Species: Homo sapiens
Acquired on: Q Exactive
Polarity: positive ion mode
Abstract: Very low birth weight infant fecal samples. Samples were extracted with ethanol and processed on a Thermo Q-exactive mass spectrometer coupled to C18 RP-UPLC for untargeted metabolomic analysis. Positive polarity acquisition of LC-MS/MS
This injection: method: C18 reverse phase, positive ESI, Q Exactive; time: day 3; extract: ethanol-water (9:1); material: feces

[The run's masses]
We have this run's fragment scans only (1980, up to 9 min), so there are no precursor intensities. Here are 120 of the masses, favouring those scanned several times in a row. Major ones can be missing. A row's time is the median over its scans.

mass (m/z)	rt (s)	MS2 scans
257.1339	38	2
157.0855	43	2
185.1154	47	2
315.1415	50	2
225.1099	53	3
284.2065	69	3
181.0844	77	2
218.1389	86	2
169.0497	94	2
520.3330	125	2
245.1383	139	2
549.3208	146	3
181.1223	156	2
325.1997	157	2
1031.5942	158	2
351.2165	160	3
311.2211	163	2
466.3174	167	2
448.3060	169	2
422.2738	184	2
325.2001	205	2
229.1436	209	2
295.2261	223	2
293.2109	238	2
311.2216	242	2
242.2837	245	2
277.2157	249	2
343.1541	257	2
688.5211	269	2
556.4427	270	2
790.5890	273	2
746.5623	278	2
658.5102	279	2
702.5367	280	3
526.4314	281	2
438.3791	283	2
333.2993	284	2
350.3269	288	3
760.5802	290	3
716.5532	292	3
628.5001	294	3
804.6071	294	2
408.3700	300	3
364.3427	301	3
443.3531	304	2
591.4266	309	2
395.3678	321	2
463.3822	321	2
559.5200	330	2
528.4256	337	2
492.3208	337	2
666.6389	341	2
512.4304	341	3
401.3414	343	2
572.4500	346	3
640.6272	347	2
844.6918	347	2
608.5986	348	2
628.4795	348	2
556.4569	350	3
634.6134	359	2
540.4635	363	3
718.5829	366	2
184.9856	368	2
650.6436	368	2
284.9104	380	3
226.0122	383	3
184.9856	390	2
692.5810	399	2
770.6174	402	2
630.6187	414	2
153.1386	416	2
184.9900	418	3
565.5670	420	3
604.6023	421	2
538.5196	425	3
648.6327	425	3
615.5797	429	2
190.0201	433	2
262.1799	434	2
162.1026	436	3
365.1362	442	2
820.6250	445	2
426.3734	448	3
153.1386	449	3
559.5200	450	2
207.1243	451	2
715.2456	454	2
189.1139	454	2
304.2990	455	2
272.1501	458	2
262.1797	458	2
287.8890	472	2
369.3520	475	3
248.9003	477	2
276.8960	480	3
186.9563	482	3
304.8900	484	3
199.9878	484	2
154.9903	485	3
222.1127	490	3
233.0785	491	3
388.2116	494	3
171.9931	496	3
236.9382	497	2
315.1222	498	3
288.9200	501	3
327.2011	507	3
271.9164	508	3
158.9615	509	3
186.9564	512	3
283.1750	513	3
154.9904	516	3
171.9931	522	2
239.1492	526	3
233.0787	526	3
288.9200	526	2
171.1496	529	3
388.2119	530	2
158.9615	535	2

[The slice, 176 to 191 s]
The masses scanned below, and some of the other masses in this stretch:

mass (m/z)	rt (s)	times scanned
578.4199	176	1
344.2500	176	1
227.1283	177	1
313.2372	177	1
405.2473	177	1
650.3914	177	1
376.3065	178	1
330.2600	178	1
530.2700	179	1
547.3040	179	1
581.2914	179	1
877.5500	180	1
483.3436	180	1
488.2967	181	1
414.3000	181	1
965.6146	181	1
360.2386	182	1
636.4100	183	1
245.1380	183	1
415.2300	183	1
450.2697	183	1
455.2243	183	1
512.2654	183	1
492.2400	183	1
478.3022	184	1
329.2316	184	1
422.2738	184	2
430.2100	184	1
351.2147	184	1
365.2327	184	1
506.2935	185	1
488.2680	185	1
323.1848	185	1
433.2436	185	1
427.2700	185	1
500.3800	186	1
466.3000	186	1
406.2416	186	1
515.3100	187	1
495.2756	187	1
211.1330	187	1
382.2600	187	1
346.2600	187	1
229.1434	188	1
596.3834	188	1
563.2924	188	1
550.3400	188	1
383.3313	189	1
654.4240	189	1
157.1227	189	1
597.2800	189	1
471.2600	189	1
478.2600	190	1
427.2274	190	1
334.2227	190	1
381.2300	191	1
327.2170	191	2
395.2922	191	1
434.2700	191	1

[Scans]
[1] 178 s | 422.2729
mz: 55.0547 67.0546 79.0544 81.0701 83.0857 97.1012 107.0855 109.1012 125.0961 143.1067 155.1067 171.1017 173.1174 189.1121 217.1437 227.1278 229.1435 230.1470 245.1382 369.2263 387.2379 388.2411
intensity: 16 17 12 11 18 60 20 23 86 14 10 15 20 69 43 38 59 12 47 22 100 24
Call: Tentative composition C20H40NO8+.
Annotated peaks: m/z 55.0547 C4H7+ | m/z 67.0546 C5H7+ | m/z 79.0544 C6H7+ | m/z 81.0701 C6H9+ | m/z 83.0857 C6H11+ | m/z 97.1012 C7H13+ | m/z 107.0855 C8H11+ | m/z 109.1012 C8H13+ | m/z 125.0961 C8H13O+ | m/z 143.1067 C8H15O2+ | m/z 155.1067 C9H15O2+ | m/z 171.1017 C9H15O3+ | m/z 173.1174 C9H17O3+ | m/z 189.1121 C9H17O4+ | m/z 217.1437 C11H21O4+ | m/z 227.1278 C12H19O4+ | m/z 229.1435 C12H21O4+ | m/z 245.1382 C12H21O5+ | m/z 369.2263 C20H33O6+ loss of 2 H2O + NH3 | m/z 387.2379 C20H35O7+ loss of H2O + NH3

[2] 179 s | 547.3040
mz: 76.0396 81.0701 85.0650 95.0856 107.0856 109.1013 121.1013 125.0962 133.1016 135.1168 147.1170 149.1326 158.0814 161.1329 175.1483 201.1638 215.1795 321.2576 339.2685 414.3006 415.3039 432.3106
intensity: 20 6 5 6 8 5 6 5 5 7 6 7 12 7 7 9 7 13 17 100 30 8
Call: Tentatively CC(CCC(=O)NCC(=O)O)C1CCC2C3C(O)CC4CC(OS(=O)(=O)O)CCC4(C)C3CCC12C or a related isomer (C26H43NO8S, [M+NH4]+). Confidence 0.51. Class: Steroids and steroid derivatives.
Annotated peaks: m/z 76.0396 C2H6NO2+ | m/z 81.0701 C6H9+ | m/z 85.0650 C5H9O+ | m/z 95.0856 C7H11+ | m/z 107.0856 C8H11+ | m/z 109.1013 C8H13+ | m/z 121.1013 C9H13+ | m/z 125.0962 C8H13O+ | m/z 133.1016 C10H13+ | m/z 135.1168 C10H15+ | m/z 147.1170 C11H15+ | m/z 149.1326 C11H17+ | m/z 158.0814 C7H12NO3+ | m/z 161.1329 C12H17+ | m/z 175.1483 C13H19+ | m/z 201.1638 C15H21+ | m/z 215.1795 C16H23+ | m/z 339.2685 C24H35O+
Possible structures for C26H43NO8S [M+NH4]+ (probability): 0.13 CC(CCC(=O)NCC(=O)O)C1CCC2C3C(O)CC4CC(OS(=O)(=O)O)CCC4(C)C3CCC12C | 0.06 glycochenodeoxycholic acid 7-sulfate, CC(CCC(=O)NCC(=O)O)C1CCC2C3C(OS(=O)(=O)O)CC4CC(O)CCC4(C)C3CCC12C | 0.81 not listed

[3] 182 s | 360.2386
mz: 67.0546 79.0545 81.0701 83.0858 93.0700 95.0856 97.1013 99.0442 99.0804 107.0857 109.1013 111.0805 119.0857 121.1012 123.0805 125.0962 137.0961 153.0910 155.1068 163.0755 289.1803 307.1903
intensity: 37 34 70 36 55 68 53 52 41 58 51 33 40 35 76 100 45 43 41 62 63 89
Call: Tentatively the lipid FA 18:3;O4 (C18H30O6, [M+NH4]+). Confidence 0.56.
Annotated peaks: m/z 67.0546 C5H7+ | m/z 79.0545 C6H7+ | m/z 81.0701 C6H9+ | m/z 83.0858 C6H11+ | m/z 93.0700 C7H9+ | m/z 95.0856 C7H11+ | m/z 97.1013 C7H13+ | m/z 99.0442 C5H7O2+ | m/z 99.0804 C6H11O+ | m/z 107.0857 C8H11+ | m/z 109.1013 C8H13+ | m/z 111.0805 C7H11O+ | m/z 119.0857 C9H11+ | m/z 121.1012 C9H13+ | m/z 123.0805 C8H11O+ | m/z 125.0962 C8H13O+ | m/z 137.0961 C9H13O+ | m/z 153.0910 C9H13O2+ | m/z 155.1068 C9H15O2+ | m/z 163.0755 C10H11O2+ | m/z 289.1803 C18H25O3+ | m/z 307.1903 C18H27O4+ loss of 2 H2O + NH3

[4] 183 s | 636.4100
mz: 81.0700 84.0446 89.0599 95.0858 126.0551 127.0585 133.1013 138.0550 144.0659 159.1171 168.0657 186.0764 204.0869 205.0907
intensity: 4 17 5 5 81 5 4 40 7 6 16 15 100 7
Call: Candidate ion formulas, none certain: C35H58NO9+, score 0.39. Small ions: 159.1171 C12H15+, 144.0659 C6H10NO3+, 84.0446 C4H6NO+.

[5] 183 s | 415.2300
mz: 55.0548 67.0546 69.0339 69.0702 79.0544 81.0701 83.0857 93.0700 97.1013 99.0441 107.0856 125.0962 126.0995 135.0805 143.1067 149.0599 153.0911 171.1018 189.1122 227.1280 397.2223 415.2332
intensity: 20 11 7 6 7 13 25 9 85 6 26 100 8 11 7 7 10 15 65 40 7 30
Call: Ion formula C21H35O8+; adduct and structure open. Confidence 0.94.
Annotated peaks: m/z 55.0548 C4H7+ | m/z 67.0546 C5H7+ | m/z 69.0339 C4H5O+ | m/z 69.0702 C5H9+ | m/z 79.0544 C6H7+ | m/z 81.0701 C6H9+ | m/z 83.0857 C6H11+ | m/z 93.0700 C7H9+ | m/z 97.1013 C7H13+ | m/z 99.0441 C5H7O2+ | m/z 107.0856 C8H11+ | m/z 125.0962 C8H13O+ | m/z 135.0805 C9H11O+ | m/z 143.1067 C8H15O2+ | m/z 149.0599 C9H9O2+ | m/z 153.0911 C9H13O2+ | m/z 171.1018 C9H15O3+ | m/z 189.1122 C9H17O4+ | m/z 227.1280 C12H19O4+ | m/z 397.2223 C21H33O7+ loss of H2O | m/z 415.2332 C21H35O8+ precursor

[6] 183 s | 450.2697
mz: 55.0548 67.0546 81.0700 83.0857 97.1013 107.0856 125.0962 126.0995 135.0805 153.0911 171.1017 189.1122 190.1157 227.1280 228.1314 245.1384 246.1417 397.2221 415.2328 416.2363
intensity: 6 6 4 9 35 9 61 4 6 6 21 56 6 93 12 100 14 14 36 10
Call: Tentative composition C21H40NO9+.
Annotated peaks: m/z 55.0548 C4H7+ | m/z 67.0546 C5H7+ | m/z 81.0700 C6H9+ | m/z 83.0857 C6H11+ | m/z 97.1013 C7H13+ | m/z 107.0856 C8H11+ | m/z 125.0962 C8H13O+ | m/z 135.0805 C9H11O+ | m/z 153.0911 C9H13O2+ | m/z 171.1017 C9H15O3+ | m/z 189.1122 C9H17O4+ | m/z 227.1280 C12H19O4+ | m/z 245.1384 C12H21O5+ | m/z 397.2221 C21H33O7+ loss of 2 H2O + NH3 | m/z 415.2328 C21H35O8+ loss of H2O + NH3

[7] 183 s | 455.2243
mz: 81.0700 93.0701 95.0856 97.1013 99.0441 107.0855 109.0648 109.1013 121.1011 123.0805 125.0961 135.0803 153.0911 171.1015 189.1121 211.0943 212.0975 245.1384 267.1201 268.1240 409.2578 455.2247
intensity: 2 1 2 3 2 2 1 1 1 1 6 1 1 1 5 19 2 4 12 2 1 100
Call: Tentative composition C21H36NaO9+.
Annotated peaks: m/z 81.0700 C6H9+ | m/z 93.0701 C7H9+ | m/z 95.0856 C7H11+ | m/z 97.1013 C7H13+ | m/z 99.0441 C5H7O2+ | m/z 107.0855 C8H11+ | m/z 109.0648 C7H9O+ | m/z 109.1013 C8H13+ | m/z 121.1011 C9H13+ | m/z 123.0805 C8H11O+ | m/z 125.0961 C8H13O+ | m/z 135.0803 C9H11O+ | m/z 153.0911 C9H13O2+ | m/z 171.1015 C9H15O3+ | m/z 189.1121 C9H17O4+ | m/z 211.0943 C9H16NaO4+ | m/z 245.1384 C12H21O5+ | m/z 267.1201 C12H20NaO5+ | m/z 455.2247 C21H36NaO9+ precursor

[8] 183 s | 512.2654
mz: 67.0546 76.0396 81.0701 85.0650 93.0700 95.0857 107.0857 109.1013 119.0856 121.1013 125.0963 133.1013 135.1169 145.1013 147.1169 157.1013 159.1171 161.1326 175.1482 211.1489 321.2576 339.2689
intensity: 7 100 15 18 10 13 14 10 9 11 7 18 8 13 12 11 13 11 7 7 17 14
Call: Comes out with scan 2, and the two masses fit one molecule, C26H43NO8S, as [M+NH4]+ there and [M+H-H2O]+ here. The ion is then C26H42NO7S+.
Annotated peaks: m/z 67.0546 C5H7+ | m/z 76.0396 C2H6NO2+ | m/z 81.0701 C6H9+ | m/z 85.0650 C5H9O+ | m/z 93.0700 C7H9+ | m/z 95.0857 C7H11+ | m/z 107.0857 C8H11+ | m/z 109.1013 C8H13+ | m/z 119.0856 C9H11+ | m/z 121.1013 C9H13+ | m/z 125.0963 C8H13O+ | m/z 133.1013 C10H13+ | m/z 135.1169 C10H15+ | m/z 145.1013 C11H13+ | m/z 147.1169 C11H15+ | m/z 157.1013 C12H13+ | m/z 159.1171 C12H15+ | m/z 161.1326 C12H17+ | m/z 175.1482 C13H19+ | m/z 211.1489 C16H19+ | m/z 321.2576 C24H33+ | m/z 339.2689 C24H35O+
Possible structures (probability): 0.27 CC(CCC(=O)NCC(=O)O)C1CCC2C3CC=C4CC(OS(=O)(=O)O)CCC4(C)C3CCC12C as [M+H]+ | 0.05 CC(CCC(=O)NCC(=O)O)C1CCC2C3C(O)CC4CC(OS(=O)(=O)O)CCC4(C)C3CCC12C as [M+H-H2O]+ | 0.68 not listed

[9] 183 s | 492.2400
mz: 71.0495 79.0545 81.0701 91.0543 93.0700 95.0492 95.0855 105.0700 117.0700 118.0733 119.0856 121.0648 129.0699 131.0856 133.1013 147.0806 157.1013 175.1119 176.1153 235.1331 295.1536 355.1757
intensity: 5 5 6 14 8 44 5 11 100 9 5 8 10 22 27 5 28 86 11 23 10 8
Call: C22H38NO11+; most likely C22H34O11 as [M+NH4]+. No structure assigned. Confidence 0.88.
Annotated peaks: m/z 71.0495 C4H7O+ | m/z 79.0545 C6H7+ | m/z 81.0701 C6H9+ | m/z 91.0543 C7H7+ | m/z 93.0700 C7H9+ | m/z 95.0492 C6H7O+ | m/z 95.0855 C7H11+ | m/z 105.0700 C8H9+ | m/z 117.0700 C9H9+ | m/z 119.0856 C9H11+ | m/z 121.0648 C8H9O+ | m/z 129.0699 C10H9+ | m/z 131.0856 C10H11+ | m/z 133.1013 C10H13+ | m/z 147.0806 C10H11O+ | m/z 157.1013 C12H13+ | m/z 175.1119 C12H15O+ | m/z 235.1331 C14H19O3+ | m/z 295.1536 C16H23O5+ | m/z 355.1757 C18H27O7+

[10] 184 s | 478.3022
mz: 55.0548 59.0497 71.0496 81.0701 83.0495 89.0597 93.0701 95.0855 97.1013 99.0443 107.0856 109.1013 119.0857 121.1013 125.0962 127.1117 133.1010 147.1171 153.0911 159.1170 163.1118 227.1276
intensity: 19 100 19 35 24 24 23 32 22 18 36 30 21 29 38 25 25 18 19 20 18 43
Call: C23H44NO9+; most likely C23H40O9 as [M+NH4]+. No structure assigned. Confidence 0.83.
Annotated peaks: m/z 55.0548 C4H7+ | m/z 59.0497 C3H7O+ | m/z 71.0496 C4H7O+ | m/z 81.0701 C6H9+ | m/z 83.0495 C5H7O+ | m/z 89.0597 C4H9O2+ | m/z 93.0701 C7H9+ | m/z 95.0855 C7H11+ | m/z 97.1013 C7H13+ | m/z 99.0443 C5H7O2+ | m/z 107.0856 C8H11+ | m/z 109.1013 C8H13+ | m/z 119.0857 C9H11+ | m/z 121.1013 C9H13+ | m/z 125.0962 C8H13O+ | m/z 127.1117 C8H15O+ | m/z 133.1010 C10H13+ | m/z 147.1171 C11H15+ | m/z 153.0911 C9H13O2+ | m/z 159.1170 C12H15+ | m/z 163.1118 C11H15O+ | m/z 227.1276 C12H19O4+

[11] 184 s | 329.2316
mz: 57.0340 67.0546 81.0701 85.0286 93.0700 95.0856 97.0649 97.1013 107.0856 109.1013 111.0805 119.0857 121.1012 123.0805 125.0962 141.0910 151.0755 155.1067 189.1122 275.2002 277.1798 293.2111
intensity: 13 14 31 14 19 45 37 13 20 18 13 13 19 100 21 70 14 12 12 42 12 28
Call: Ion formula C18H33O5+; adduct and structure open. Confidence 0.97.
Annotated peaks: m/z 57.0340 C3H5O+ | m/z 67.0546 C5H7+ | m/z 81.0701 C6H9+ | m/z 85.0286 C4H5O2+ | m/z 93.0700 C7H9+ | m/z 95.0856 C7H11+ | m/z 97.0649 C6H9O+ | m/z 97.1013 C7H13+ | m/z 107.0856 C8H11+ | m/z 109.1013 C8H13+ | m/z 111.0805 C7H11O+ | m/z 119.0857 C9H11+ | m/z 121.1012 C9H13+ | m/z 123.0805 C8H11O+ | m/z 125.0962 C8H13O+ | m/z 141.0910 C8H13O2+ | m/z 151.0755 C9H11O2+ | m/z 155.1067 C9H15O2+ | m/z 189.1122 C9H17O4+ | m/z 275.2002 C18H27O2+ loss of 3 H2O | m/z 277.1798 C17H25O3+ | m/z 293.2111 C18H29O3+ loss of 2 H2O

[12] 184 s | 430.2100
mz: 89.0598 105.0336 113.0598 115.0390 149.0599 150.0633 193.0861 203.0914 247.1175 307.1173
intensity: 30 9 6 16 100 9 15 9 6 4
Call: C20H32NO9+; most likely C20H28O9 as [M+NH4]+. No structure assigned. Confidence 0.94. Class: Benzene and substituted derivatives.
Annotated peaks: m/z 89.0598 C4H9O2+ | m/z 105.0336 C7H5O+ | m/z 113.0598 C6H9O2+ | m/z 115.0390 C5H7O3+ | m/z 149.0599 C9H9O2+ | m/z 193.0861 C11H13O3+ | m/z 203.0914 C9H15O5+ | m/z 247.1175 C11H19O6+
Possible structures for C20H28O9 [M+NH4]+ (probability): 0.13 O=C(CCCC(=O)OCCOCCOC(=O)c1ccccc1)OCCOCCO (in silico) | 0.87 not listed

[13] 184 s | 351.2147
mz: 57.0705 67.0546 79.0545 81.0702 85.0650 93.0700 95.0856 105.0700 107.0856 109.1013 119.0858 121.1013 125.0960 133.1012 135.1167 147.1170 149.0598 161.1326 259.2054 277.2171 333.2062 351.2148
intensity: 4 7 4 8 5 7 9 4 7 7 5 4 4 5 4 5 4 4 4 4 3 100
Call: Tentative composition C18H32NaO5+. Confidence 0.72.
Annotated peaks: m/z 57.0705 C4H9+ | m/z 67.0546 C5H7+ | m/z 79.0545 C6H7+ | m/z 81.0702 C6H9+ | m/z 85.0650 C5H9O+ | m/z 93.0700 C7H9+ | m/z 95.0856 C7H11+ | m/z 105.0700 C8H9+ | m/z 107.0856 C8H11+ | m/z 109.1013 C8H13+ | m/z 119.0858 C9H11+ | m/z 121.1013 C9H13+ | m/z 125.0960 C8H13O+ | m/z 133.1012 C10H13+ | m/z 135.1167 C10H15+ | m/z 147.1170 C11H15+ | m/z 149.0598 C9H9O2+ | m/z 161.1326 C12H17+ | m/z 259.2054 C18H27O+ | m/z 277.2171 C18H29O2+ | m/z 333.2062 C18H30NaO4+ loss of H2O | m/z 351.2148 C18H32NaO5+ precursor

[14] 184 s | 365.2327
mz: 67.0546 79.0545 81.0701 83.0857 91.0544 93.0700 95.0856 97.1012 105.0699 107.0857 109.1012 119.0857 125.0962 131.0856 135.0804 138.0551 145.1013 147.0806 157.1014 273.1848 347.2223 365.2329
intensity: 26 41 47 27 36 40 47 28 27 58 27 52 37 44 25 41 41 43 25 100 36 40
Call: Ion formula C21H33O5+; adduct and structure open. Confidence 0.99.
Annotated peaks: m/z 67.0546 C5H7+ | m/z 79.0545 C6H7+ | m/z 81.0701 C6H9+ | m/z 83.0857 C6H11+ | m/z 91.0544 C7H7+ | m/z 93.0700 C7H9+ | m/z 95.0856 C7H11+ | m/z 97.1012 C7H13+ | m/z 105.0699 C8H9+ | m/z 107.0857 C8H11+ | m/z 109.1012 C8H13+ | m/z 119.0857 C9H11+ | m/z 125.0962 C8H13O+ | m/z 131.0856 C10H11+ | m/z 135.0804 C9H11O+ | m/z 145.1013 C11H13+ | m/z 147.0806 C10H11O+ | m/z 157.1014 C12H13+ | m/z 273.1848 C18H25O2+ loss of C3H8O3 | m/z 347.2223 C21H31O4+ loss of H2O | m/z 365.2329 C21H33O5+ precursor

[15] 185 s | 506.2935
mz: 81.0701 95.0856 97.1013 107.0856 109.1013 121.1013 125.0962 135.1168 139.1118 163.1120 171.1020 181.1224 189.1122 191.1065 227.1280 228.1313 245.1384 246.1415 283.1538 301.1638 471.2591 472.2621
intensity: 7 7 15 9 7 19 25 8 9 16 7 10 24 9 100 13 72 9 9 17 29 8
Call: Tentative composition C24H44NO10+. Confidence 0.88.
Annotated peaks: m/z 81.0701 C6H9+ | m/z 95.0856 C7H11+ | m/z 97.1013 C7H13+ | m/z 107.0856 C8H11+ | m/z 109.1013 C8H13+ | m/z 121.1013 C9H13+ | m/z 125.0962 C8H13O+ | m/z 135.1168 C10H15+ | m/z 139.1118 C9H15O+ | m/z 163.1120 C11H15O+ | m/z 171.1020 C9H15O3+ | m/z 181.1224 C11H17O2+ | m/z 189.1122 C9H17O4+ | m/z 191.1065 C12H15O2+ | m/z 227.1280 C12H19O4+ | m/z 245.1384 C12H21O5+ | m/z 283.1538 C15H23O5+ | m/z 301.1638 C15H25O6+ | m/z 471.2591 C24H39O9+ loss of H2O + NH3

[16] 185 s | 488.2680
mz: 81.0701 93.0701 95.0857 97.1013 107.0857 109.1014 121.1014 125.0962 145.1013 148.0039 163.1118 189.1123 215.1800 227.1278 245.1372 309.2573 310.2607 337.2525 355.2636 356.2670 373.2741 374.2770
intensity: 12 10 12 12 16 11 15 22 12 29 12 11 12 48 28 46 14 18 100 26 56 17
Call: Tentative composition C24H42NO7S+. Confidence 0.78. Class: Steroids and steroid derivatives.
Annotated peaks: m/z 81.0701 C6H9+ | m/z 93.0701 C7H9+ | m/z 95.0857 C7H11+ | m/z 97.1013 C7H13+ | m/z 107.0857 C8H11+ | m/z 109.1014 C8H13+ | m/z 121.1014 C9H13+ | m/z 125.0962 C8H13O+ | m/z 145.1013 C11H13+ | m/z 163.1118 C11H15O+ | m/z 189.1123 C9H17O4+ | m/z 215.1800 C16H23+ | m/z 227.1278 C12H19O4+ | m/z 309.2573 C23H33+

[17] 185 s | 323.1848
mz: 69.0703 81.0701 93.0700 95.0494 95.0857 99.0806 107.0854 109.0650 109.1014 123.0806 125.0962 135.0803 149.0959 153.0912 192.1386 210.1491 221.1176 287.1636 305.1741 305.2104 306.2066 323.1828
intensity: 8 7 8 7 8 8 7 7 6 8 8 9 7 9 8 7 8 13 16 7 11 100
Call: Tentative composition C18H27O5+. Confidence 0.74.
Annotated peaks: m/z 69.0703 C5H9+ | m/z 81.0701 C6H9+ | m/z 93.0700 C7H9+ | m/z 95.0494 C6H7O+ | m/z 95.0857 C7H11+ | m/z 99.0806 C6H11O+ | m/z 107.0854 C8H11+ | m/z 109.0650 C7H9O+ | m/z 109.1014 C8H13+ | m/z 123.0806 C8H11O+ | m/z 125.0962 C8H13O+ | m/z 135.0803 C9H11O+ | m/z 149.0959 C10H13O+ | m/z 153.0912 C9H13O2+ | m/z 221.1176 C13H17O3+ | m/z 287.1636 C18H23O3+ loss of 2 H2O | m/z 305.1741 C18H25O4+ loss of H2O | m/z 323.1828 C18H27O5+ precursor

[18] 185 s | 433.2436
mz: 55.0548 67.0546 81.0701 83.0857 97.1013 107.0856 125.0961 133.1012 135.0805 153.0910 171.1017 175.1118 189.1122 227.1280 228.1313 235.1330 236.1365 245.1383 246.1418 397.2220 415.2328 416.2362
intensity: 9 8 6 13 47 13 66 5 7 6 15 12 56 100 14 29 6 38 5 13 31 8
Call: Tentative composition C21H37O9+.
Annotated peaks: m/z 55.0548 C4H7+ | m/z 67.0546 C5H7+ | m/z 81.0701 C6H9+ | m/z 83.0857 C6H11+ | m/z 97.1013 C7H13+ | m/z 107.0856 C8H11+ | m/z 125.0961 C8H13O+ | m/z 133.1012 C10H13+ | m/z 135.0805 C9H11O+ | m/z 153.0910 C9H13O2+ | m/z 171.1017 C9H15O3+ | m/z 175.1118 C12H15O+ | m/z 189.1122 C9H17O4+ | m/z 227.1280 C12H19O4+ | m/z 235.1330 C14H19O3+ | m/z 245.1383 C12H21O5+ | m/z 397.2220 C21H33O7+ loss of 2 H2O | m/z 415.2328 C21H35O8+ loss of H2O

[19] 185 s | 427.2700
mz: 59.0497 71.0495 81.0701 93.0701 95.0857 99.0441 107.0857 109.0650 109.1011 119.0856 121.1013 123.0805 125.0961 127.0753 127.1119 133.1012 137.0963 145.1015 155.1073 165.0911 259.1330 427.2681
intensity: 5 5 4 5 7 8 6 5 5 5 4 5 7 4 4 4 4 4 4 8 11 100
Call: Tentative composition C23H39O7+. This scan alone may not settle the call. Confidence 0.78.
Annotated peaks: m/z 59.0497 C3H7O+ | m/z 71.0495 C4H7O+ | m/z 81.0701 C6H9+ | m/z 93.0701 C7H9+ | m/z 95.0857 C7H11+ | m/z 99.0441 C5H7O2+ | m/z 107.0857 C8H11+ | m/z 109.0650 C7H9O+ | m/z 109.1011 C8H13+ | m/z 119.0856 C9H11+ | m/z 121.1013 C9H13+ | m/z 123.0805 C8H11O+ | m/z 125.0961 C8H13O+ | m/z 127.0753 C7H11O2+ | m/z 127.1119 C8H15O+ | m/z 133.1012 C10H13+ | m/z 137.0963 C9H13O+ | m/z 145.1015 C11H13+ | m/z 155.1073 C9H15O2+ | m/z 165.0911 C10H13O2+ | m/z 427.2681 C23H39O7+ precursor

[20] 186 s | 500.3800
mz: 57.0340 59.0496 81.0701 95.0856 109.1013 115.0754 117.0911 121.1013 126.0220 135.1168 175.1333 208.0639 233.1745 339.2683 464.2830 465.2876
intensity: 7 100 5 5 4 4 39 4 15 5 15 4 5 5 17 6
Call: [M+NH4]+ of C24H50O9; best candidate, uncertain: PPG (8), CC(O)COC(C)COC(C)COC(C)COC(C)COC(C)COC(C)COC(C)CO. Confidence 0.67. Class: Organooxygen compounds.
Annotated peaks: m/z 57.0340 C3H5O+ | m/z 59.0496 C3H7O+ | m/z 81.0701 C6H9+ | m/z 95.0856 C7H11+ | m/z 109.1013 C8H13+ | m/z 115.0754 C6H11O2+ | m/z 117.0911 C6H13O2+ | m/z 121.1013 C9H13+ | m/z 135.1168 C10H15+ | m/z 175.1333 C9H19O3+ | m/z 233.1745 C12H25O4+
Possible structures for C24H50O9 [M+NH4]+ (probability): 0.67 PPG (8), CC(O)COC(C)COC(C)COC(C)COC(C)COC(C)COC(C)COC(C)CO | 0.06 CC(O)COC(C)COC(C)COC(C)COCC(C)OCC(C)OCC(C)OCC(C)O | 0.27 not listed

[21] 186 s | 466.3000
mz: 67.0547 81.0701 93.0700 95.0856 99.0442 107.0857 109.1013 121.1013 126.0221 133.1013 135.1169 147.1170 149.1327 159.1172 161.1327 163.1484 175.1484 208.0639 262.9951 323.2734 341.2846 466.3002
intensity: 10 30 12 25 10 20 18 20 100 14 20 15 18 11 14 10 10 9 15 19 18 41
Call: Likely Taurolithocholic acid, CC(CCC(=O)NCCS(=O)(=O)O)C1CCC2C3CCC4CC(O)CCC4(C)C3CCC12C or a close isomer (C26H45NO5S, [M+H-H2O]+). Confidence 0.83. Class: Steroids and steroid derivatives. This scan alone may not settle the call.
Annotated peaks: m/z 67.0547 C5H7+ | m/z 81.0701 C6H9+ | m/z 93.0700 C7H9+ | m/z 95.0856 C7H11+ | m/z 99.0442 C5H7O2+ | m/z 107.0857 C8H11+ | m/z 109.1013 C8H13+ | m/z 121.1013 C9H13+ | m/z 126.0221 C2H8NO3S+ | m/z 133.1013 C10H13+ | m/z 135.1169 C10H15+ | m/z 147.1170 C11H15+ | m/z 149.1327 C11H17+ | m/z 159.1172 C12H15+ | m/z 161.1327 C12H17+ | m/z 163.1484 C12H19+ | m/z 175.1484 C13H19+ | m/z 208.0639 C7H14NO4S+ | m/z 323.2734 C24H35+ | m/z 341.2846 C24H37O+ | m/z 466.3002 C26H44NO4S+ precursor
Possible structures for C26H45NO5S [M+H-H2O]+ (probability): 0.37 Taurolithocholic acid, CC(CCC(=O)NCCS(=O)(=O)O)C1CCC2C3CCC4CC(O)CCC4(C)C3CCC12C | 0.04 CC(CCC(=O)NCCS(=O)(=O)O)C1CCC2C3CCC4CC(O)CCC4(C)C3CC(C)C12 | 0.59 not listed

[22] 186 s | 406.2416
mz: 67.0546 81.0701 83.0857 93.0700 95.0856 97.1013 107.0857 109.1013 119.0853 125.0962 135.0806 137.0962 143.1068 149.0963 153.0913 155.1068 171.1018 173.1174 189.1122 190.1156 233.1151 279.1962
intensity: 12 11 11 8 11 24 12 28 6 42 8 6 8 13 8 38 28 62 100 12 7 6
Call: C19H36NO8+; most likely C19H32O8 as [M+NH4]+. No structure assigned. This scan alone may not settle the call. Confidence 0.72.
Annotated peaks: m/z 67.0546 C5H7+ | m/z 81.0701 C6H9+ | m/z 83.0857 C6H11+ | m/z 93.0700 C7H9+ | m/z 95.0856 C7H11+ | m/z 97.1013 C7H13+ | m/z 107.0857 C8H11+ | m/z 109.1013 C8H13+ | m/z 119.0853 C9H11+ | m/z 125.0962 C8H13O+ | m/z 135.0806 C9H11O+ | m/z 137.0962 C9H13O+ | m/z 143.1068 C8H15O2+ | m/z 149.0963 C10H13O+ | m/z 153.0913 C9H13O2+ | m/z 155.1068 C9H15O2+ | m/z 171.1018 C9H15O3+ | m/z 173.1174 C9H17O3+ | m/z 189.1122 C9H17O4+ | m/z 279.1962 C17H27O3+
Possible structures for C19H32O8 [M+NH4]+ (probability): 0.15 9-(8-carboxyoctanoyloxymethoxy)-9-oxononanoic acid, O=C(O)CCCCCCCC(=O)OCOC(=O)CCCCCCCC(=O)O | 0.03 O=C(O)CCCCCCCC(=O)OC(CCCCCCCC(=O)O)C(=O)O (in silico) | 0.82 not listed

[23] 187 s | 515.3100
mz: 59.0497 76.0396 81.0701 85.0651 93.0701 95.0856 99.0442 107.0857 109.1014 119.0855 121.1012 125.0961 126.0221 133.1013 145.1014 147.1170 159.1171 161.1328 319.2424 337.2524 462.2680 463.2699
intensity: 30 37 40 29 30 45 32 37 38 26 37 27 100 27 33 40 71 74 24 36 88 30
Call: Small ions: 161.1328 C12H17+, 159.1171 C12H15+, 147.1170 C11H15+, 145.1014 C11H13+, 133.1013 C10H13+, 121.1012 C9H13+, 119.0855 C9H11+, 109.1014 C8H13+, 107.0857 C8H11+, 95.0856 C7H11+, 93.0701 C7H9+, 81.0701 C6H9+, 76.0396 C2H6NO2+, 59.0497 C3H7O+.

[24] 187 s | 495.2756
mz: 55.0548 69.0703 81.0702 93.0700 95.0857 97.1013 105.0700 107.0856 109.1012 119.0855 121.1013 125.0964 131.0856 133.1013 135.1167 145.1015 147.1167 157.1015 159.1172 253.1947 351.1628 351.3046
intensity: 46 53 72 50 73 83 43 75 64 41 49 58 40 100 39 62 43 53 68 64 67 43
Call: Candidate ion formulas, none certain: C30H39O6+, score 0.47; C27H43O6S+, score 0.18. Small ions: 159.1172 C12H15+, 157.1015 C12H13+, 147.1167 C11H15+, 145.1015 C11H13+, 135.1167 C10H15+, 133.1013 C10H13+, 131.0856 C10H11+, 121.1013 C9H13+, 119.0855 C9H11+, 109.1012 C8H13+, 107.0856 C8H11+, 105.0700 C8H9+, 97.1013 C7H13+, 95.0857 C7H11+, 93.0700 C7H9+, 81.0702 C6H9+, 69.0703 C5H9+, 55.0548 C4H7+.

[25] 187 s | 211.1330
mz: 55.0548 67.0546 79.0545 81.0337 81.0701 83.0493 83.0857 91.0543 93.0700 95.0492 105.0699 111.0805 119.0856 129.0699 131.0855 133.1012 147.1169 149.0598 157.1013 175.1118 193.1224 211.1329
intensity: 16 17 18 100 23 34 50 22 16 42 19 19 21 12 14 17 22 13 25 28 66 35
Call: Ion formula C12H19O3+; adduct and structure open. Confidence 1.00.
Annotated peaks: m/z 55.0548 C4H7+ | m/z 67.0546 C5H7+ | m/z 79.0545 C6H7+ | m/z 81.0337 C5H5O+ | m/z 81.0701 C6H9+ | m/z 83.0493 C5H7O+ | m/z 83.0857 C6H11+ | m/z 91.0543 C7H7+ | m/z 93.0700 C7H9+ | m/z 95.0492 C6H7O+ | m/z 105.0699 C8H9+ | m/z 111.0805 C7H11O+ | m/z 119.0856 C9H11+ loss of C3H8O3 | m/z 129.0699 C10H9+ | m/z 131.0855 C10H11+ | m/z 133.1012 C10H13+ loss of C2H6O3 | m/z 147.1169 C11H15+ loss of CH2O2 + H2O | m/z 149.0598 C9H9O2+ | m/z 157.1013 C12H13+ loss of 3 H2O | m/z 175.1118 C12H15O+ loss of 2 H2O | m/z 193.1224 C12H17O2+ loss of H2O | m/z 211.1329 C12H19O3+ precursor

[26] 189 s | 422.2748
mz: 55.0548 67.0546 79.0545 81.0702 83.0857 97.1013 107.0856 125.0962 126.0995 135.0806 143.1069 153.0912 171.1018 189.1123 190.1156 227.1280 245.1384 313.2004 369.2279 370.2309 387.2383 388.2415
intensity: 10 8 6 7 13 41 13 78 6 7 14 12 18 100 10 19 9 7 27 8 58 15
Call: Tentative composition C20H40NO8+.
Annotated peaks: m/z 55.0548 C4H7+ | m/z 67.0546 C5H7+ | m/z 79.0545 C6H7+ | m/z 81.0702 C6H9+ | m/z 83.0857 C6H11+ | m/z 97.1013 C7H13+ | m/z 107.0856 C8H11+ | m/z 125.0962 C8H13O+ | m/z 135.0806 C9H11O+ | m/z 143.1069 C8H15O2+ | m/z 153.0912 C9H13O2+ | m/z 171.1018 C9H15O3+ | m/z 189.1123 C9H17O4+ | m/z 227.1280 C12H19O4+ | m/z 245.1384 C12H21O5+ | m/z 313.2004 C17H29O5+ | m/z 369.2279 C20H33O6+ loss of 2 H2O + NH3 | m/z 387.2383 C20H35O7+ loss of H2O + NH3

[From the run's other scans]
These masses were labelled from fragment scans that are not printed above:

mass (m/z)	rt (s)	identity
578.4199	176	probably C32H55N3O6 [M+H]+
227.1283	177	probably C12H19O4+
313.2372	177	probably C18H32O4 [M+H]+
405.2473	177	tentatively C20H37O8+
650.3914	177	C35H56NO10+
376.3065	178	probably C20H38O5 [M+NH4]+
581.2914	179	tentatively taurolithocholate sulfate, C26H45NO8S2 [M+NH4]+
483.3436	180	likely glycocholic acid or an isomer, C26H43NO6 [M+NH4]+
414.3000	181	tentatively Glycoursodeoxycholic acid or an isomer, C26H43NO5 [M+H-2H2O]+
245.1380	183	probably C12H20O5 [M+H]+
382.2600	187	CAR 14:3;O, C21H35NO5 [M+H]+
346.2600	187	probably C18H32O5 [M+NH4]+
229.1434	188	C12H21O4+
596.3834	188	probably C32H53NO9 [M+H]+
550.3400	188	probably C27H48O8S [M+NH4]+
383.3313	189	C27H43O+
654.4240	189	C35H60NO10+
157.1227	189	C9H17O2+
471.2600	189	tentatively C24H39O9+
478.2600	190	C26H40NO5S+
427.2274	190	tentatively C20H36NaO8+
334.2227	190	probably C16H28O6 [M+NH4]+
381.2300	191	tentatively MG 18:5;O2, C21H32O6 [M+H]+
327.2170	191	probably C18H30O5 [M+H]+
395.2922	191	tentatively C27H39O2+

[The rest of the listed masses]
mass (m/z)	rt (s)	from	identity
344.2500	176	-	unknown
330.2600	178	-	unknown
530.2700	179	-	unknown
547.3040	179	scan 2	tentatively CC(CCC(=O)NCC(=O)O)C1CCC2C3C(O)CC4CC(OS(=O)(=O)O)CCC4(C)C3CCC12C or an isomer, C26H43NO8S [M+NH4]+
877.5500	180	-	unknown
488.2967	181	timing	probably [M+Na]+ of the molecule that gives 483.3436 (likely glycocholic acid or an isomer)
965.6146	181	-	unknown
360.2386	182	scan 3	tentatively FA 18:3;O4, C18H30O6 [M+NH4]+
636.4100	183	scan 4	unknown
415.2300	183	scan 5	C21H35O8+
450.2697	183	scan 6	tentatively C21H40NO9+
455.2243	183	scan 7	tentatively C21H36NaO9+
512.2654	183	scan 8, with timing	probably [M+H-H2O]+ of the molecule that gives 547.3040 (C26H43NO8S)
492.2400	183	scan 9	probably C22H34O11 [M+NH4]+
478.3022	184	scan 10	probably C23H40O9 [M+NH4]+
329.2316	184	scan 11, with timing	probably [M+H]+ of the molecule that gives 346.2600 (C18H32O5)
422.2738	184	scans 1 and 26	tentatively C20H40NO8+
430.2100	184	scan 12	probably C20H28O9 [M+NH4]+
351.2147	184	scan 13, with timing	probably [M+Na]+ of the molecule that gives 346.2600 (C18H32O5)
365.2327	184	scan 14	C21H33O5+
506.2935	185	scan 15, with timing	probably [2M+NH4]+ of the molecule that gives 245.1380 (C12H20O5)
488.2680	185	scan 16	tentatively C24H42NO7S+
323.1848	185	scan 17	tentatively C18H27O5+
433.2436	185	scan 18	tentatively C21H37O9+
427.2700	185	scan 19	tentatively C23H39O7+
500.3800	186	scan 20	tentatively PPG (8), C24H50O9 [M+NH4]+, usually a lab contaminant
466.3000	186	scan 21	likely Taurolithocholic acid or an isomer, C26H45NO5S [M+H-H2O]+
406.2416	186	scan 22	probably C19H32O8 [M+NH4]+
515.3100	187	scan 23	unknown
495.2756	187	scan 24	unknown
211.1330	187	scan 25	C12H19O3+
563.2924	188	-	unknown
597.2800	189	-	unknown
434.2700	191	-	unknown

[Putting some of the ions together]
- At 179 s, 2 masses probably come from one molecule, tentatively CC(CCC(=O)NCC(=O)O)C1CCC2C3C(O)CC4CC(OS(=O)(=O)O)CCC4(C)C3CCC12C or an isomer (C26H43NO8S): 547.3040 [M+NH4]+ and 512.2654 [M+H-H2O]+.
- At 180 s, 2 masses probably come from one molecule, likely glycocholic acid or an isomer (C26H43NO6): 483.3436 [M+NH4]+ and 488.2967 [M+Na]+.
- At 183 s, 2 masses probably come from one molecule, C12H20O5: 245.1380 [M+H]+ and 506.2935 [2M+NH4]+.
- At 187 s, 3 masses probably come from one molecule, C18H32O5: 346.2600 [M+NH4]+, 329.2316 [M+H]+ and 351.2147 [M+Na]+.